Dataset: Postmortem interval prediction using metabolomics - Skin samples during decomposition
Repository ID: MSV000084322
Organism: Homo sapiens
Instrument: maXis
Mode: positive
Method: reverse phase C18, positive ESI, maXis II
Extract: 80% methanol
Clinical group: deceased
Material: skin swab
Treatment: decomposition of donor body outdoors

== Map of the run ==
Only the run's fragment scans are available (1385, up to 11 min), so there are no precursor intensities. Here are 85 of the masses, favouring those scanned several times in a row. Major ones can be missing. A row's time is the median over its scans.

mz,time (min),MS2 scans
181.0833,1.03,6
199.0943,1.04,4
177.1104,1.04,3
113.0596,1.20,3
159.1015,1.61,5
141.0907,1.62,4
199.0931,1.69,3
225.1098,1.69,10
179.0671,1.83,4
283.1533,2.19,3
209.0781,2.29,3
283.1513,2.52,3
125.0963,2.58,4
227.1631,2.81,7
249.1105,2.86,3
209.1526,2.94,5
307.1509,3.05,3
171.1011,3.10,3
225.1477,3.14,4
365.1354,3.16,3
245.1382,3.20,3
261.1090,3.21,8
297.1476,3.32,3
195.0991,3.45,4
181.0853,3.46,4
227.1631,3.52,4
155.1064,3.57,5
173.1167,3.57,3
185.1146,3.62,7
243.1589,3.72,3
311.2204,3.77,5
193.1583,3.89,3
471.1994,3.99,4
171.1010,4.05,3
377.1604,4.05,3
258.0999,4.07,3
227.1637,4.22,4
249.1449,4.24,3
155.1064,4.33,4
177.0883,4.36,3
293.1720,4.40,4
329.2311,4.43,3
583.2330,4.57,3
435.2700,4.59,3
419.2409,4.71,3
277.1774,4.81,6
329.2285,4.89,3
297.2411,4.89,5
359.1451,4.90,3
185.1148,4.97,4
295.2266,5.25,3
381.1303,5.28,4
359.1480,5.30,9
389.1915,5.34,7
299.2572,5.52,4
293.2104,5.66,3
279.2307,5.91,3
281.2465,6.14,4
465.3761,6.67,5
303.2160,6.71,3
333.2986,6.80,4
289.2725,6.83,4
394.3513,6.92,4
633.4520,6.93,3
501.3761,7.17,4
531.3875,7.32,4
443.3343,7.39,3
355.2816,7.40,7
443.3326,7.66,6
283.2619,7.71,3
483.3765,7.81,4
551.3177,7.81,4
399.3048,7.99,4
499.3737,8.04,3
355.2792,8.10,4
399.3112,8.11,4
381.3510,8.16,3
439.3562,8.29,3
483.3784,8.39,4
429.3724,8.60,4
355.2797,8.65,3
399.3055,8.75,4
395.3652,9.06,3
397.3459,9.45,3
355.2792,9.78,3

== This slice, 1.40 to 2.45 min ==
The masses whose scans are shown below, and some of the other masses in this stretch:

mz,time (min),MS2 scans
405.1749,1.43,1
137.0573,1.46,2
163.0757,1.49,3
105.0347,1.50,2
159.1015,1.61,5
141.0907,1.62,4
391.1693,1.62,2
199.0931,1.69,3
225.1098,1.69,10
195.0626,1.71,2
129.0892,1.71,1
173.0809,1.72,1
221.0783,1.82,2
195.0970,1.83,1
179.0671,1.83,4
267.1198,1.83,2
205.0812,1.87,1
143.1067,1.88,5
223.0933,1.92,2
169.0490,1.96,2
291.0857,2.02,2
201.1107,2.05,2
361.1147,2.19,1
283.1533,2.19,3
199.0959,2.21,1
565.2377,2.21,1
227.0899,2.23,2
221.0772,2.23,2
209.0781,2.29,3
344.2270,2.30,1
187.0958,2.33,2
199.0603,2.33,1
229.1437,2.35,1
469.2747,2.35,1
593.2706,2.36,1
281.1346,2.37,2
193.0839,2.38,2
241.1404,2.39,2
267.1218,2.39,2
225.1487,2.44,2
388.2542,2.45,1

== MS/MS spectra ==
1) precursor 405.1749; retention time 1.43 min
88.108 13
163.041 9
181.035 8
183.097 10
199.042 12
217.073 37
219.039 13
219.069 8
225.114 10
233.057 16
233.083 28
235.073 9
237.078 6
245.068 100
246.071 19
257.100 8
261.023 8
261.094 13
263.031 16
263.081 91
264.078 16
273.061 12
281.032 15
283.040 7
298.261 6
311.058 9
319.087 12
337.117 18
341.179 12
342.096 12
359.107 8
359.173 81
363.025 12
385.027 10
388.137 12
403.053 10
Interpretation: Precursor loses CH2O2 to 359.173, C5H8 to 337.117, C6H12O6 to 225.114. Formula candidates: C19H25N4O6+, score 0.23. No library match.

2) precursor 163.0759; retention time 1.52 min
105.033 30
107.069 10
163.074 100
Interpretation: Composition C10H11O2+; not identified further. May be an in-source fragment.
Fragment ions:
  163.074 precursor
  105.033 C7H5O+ loss of C3H6O

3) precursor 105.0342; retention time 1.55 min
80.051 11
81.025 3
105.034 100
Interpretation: Ion formula probably C7H5O+. May be an in-source fragment.

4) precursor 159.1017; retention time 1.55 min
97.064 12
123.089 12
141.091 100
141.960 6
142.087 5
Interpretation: Composition C8H15O3+; not identified further.
Fragment ions:
  141.091 C8H13O2+ loss of H2O
  97.064 C6H9O+ loss of C2H6O2

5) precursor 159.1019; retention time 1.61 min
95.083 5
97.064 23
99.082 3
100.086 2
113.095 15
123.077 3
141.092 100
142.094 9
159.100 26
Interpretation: Likely formula C8H14O3 ([M+H]+, ion C8H15O3+).
Ranked candidates for C8H14O3 [M+H]+:
  7-keto-n-caprylic acid, CC(=O)CCCCCC(=O)O 0.10
  not listed 0.90
Fragment ions:
  159.100 precursor
  141.092 C8H13O2+ loss of H2O
  113.095 C7H13O+ loss of CH2O2
  97.064 C6H9O+ loss of C2H6O2

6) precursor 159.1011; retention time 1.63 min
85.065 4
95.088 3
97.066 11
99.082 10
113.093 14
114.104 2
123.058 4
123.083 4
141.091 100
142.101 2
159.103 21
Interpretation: Likely formula C8H14O3 ([M+H]+, ion C8H15O3+).
Fragment ions:
  159.103 precursor
  141.091 C8H13O2+ loss of H2O
  99.082 C6H11O+ loss of C2H4O2
  97.066 C6H9O+ loss of C2H6O2
  85.065 C5H9O+ loss of C3H6O2

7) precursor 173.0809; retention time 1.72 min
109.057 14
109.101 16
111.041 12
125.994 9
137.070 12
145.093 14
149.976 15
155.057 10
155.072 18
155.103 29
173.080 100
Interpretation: Ion formula probably C8H13O4+. A better scan would help confirm this.

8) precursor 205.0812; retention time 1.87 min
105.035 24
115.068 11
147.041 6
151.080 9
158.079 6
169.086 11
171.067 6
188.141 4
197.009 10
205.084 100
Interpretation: Ion formula probably C10H14NaO3+. This ion alone may not settle the call.

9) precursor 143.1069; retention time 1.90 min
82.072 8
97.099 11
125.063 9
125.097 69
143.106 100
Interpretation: Likely formula C8H14O2 ([M+H]+, ion C8H15O2+).
Ranked candidates for C8H14O2 [M+H]+:
  gamma-Octanolactone, CCCCC1CCC(=O)O1 0.21
  CCCC1CCCC(=O)O1 0.14
  not listed 0.65
Fragment ions:
  143.106 precursor
  125.097 C8H13O+ loss of H2O
  97.099 C7H13+ loss of CH2O2

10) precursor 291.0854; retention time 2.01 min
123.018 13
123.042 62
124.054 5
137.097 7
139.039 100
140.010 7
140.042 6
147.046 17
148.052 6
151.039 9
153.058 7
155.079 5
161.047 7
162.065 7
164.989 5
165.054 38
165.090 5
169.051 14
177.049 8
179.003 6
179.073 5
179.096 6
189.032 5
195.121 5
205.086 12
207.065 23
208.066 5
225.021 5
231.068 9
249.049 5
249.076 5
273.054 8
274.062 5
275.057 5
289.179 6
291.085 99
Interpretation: Formula C15H14O6, ion [M+H]+. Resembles epicatechin (Oc1cc(O)c2c(c1)OC(c1ccc(O)c(O)c1)C(O)C2) but not peak for peak; possibly an isomer. The isomer 3`,4,4`,5,7-Pentahydroxyflavan (Oc1cc(O)c2c(c1)OC(c1ccc(O)c(O)c1)CC2O) fits about as well.
Fragment ions:
  291.085 precursor
  249.076 C13H13O5+ loss of C2H2O
  207.065 C11H11O4+ loss of C4H4O2
  169.051 C8H9O4+
  165.054 C9H9O3+
  151.039 C8H7O3+
  139.039 C7H7O3+
  123.042 C7H7O2+

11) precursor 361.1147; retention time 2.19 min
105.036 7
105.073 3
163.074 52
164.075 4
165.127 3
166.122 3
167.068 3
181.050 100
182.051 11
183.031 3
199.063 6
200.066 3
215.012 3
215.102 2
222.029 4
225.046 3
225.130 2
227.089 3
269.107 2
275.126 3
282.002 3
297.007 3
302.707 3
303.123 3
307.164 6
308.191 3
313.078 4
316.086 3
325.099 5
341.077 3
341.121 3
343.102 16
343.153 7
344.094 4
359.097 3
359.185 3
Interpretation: Best formula C14H13FN8O3 as [M+H]+; not identified further.
Fragment ions:
  344.094 C14H11FN7O3+ loss of NH3
  325.099 C14H10FN8O+ loss of 2 H2O
  313.078 C12H9N8O3+ loss of C2H5F
  105.036 C4H6FO2+

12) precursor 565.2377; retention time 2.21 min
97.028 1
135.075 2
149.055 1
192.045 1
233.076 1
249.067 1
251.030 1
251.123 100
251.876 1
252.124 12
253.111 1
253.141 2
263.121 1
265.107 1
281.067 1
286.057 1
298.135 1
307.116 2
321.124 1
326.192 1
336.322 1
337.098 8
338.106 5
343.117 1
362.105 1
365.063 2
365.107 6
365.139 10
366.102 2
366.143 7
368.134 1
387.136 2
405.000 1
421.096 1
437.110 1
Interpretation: Ion formula probably C30H38NaO9+.
Fragment ions:
  251.123 C12H20NaO4+

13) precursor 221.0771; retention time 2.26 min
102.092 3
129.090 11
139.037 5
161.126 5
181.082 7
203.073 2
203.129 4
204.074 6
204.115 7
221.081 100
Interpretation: Likely formula C10H14O4 ([M+Na]+, ion C10H14NaO4+). This ion alone may not settle the call.
Fragment ions:
  221.081 precursor
  129.090 C7H13O2+ loss of C3HNaO2

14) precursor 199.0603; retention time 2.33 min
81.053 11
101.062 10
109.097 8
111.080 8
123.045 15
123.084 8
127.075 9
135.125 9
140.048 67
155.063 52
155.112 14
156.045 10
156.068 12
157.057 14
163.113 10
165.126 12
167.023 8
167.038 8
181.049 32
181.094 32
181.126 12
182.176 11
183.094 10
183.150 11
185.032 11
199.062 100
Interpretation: Tentatively Syringic acid, COc1cc(C(=O)O)cc(OC)c1O or a related isomer (C9H10O5, [M+H]+).

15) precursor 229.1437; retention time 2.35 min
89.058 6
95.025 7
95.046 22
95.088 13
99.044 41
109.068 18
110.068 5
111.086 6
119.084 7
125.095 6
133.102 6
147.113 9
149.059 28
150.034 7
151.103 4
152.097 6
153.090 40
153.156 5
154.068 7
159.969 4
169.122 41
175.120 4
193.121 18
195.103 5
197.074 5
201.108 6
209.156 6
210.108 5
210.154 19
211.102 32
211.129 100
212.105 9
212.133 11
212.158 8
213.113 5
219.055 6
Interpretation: Ion formula probably C12H21O4+. A better scan would help confirm this.

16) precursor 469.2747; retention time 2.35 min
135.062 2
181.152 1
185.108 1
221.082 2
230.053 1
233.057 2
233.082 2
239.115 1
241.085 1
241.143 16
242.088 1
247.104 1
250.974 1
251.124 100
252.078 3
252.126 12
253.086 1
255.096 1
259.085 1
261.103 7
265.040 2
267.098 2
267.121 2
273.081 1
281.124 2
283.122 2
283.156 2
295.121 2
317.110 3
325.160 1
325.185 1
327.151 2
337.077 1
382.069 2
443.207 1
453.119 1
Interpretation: No confident formula. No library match.

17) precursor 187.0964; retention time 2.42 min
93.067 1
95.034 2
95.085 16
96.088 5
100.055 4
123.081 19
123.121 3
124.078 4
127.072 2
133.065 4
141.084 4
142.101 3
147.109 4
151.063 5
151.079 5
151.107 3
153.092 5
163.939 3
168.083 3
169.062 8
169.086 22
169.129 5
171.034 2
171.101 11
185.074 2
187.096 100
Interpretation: Likely formula C9H14O4 ([M+H]+, ion C9H15O4+).

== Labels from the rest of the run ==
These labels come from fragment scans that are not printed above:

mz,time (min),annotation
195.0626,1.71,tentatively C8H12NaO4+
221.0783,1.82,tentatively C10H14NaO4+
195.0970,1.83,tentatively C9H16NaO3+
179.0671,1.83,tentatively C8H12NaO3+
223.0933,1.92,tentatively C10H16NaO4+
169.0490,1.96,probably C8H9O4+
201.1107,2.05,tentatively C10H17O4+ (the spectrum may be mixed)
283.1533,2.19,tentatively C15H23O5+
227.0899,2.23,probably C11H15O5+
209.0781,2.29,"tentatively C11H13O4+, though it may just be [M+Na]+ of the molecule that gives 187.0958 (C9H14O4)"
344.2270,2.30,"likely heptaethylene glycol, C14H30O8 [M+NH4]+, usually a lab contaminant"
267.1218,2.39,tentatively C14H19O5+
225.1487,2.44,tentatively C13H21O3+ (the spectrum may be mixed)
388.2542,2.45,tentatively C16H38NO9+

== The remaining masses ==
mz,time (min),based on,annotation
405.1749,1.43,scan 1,unlabelled
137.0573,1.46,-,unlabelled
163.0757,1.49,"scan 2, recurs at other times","C10H11O2+ (perhaps background, or a peak's tail)"
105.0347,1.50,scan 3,tentatively C7H5O+
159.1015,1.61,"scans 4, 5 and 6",probably C8H14O3 [M+H]+
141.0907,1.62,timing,probably [M+H-H2O]+ of the molecule that gives 159.1015 (C8H14O3)
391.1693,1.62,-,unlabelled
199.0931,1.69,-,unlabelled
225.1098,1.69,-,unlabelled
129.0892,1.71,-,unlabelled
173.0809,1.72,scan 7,tentatively C8H13O4+
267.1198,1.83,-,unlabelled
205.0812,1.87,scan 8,tentatively C10H14NaO3+
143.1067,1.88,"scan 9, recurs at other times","probably C8H14O2 [M+H]+ (perhaps background, or a peak's tail)"
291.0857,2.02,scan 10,"tentatively epicatechin or an isomer, C15H14O6 [M+H]+"
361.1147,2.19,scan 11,probably C14H13FN8O3 [M+H]+
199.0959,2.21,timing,probably [M+H]+ of the molecule that gives 221.0772 (C10H14O4)
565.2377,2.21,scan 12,tentatively C30H38NaO9+
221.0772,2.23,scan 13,probably C10H14O4 [M+Na]+
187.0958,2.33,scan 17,probably C9H14O4 [M+H]+
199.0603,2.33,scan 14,"tentatively Syringic acid or an isomer, C9H10O5 [M+H]+"
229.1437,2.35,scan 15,tentatively C12H21O4+
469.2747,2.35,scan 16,unlabelled
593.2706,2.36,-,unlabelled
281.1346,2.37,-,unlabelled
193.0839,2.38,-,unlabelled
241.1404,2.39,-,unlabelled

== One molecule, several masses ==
- At 1.61 min, 2 masses probably come from one molecule, C8H14O3: 159.1015 [M+H]+ and 141.0907 [M+H-H2O]+.
- At 2.23 min, 2 masses probably come from one molecule, C10H14O4: 221.0772 [M+Na]+ and 199.0959 [M+H]+.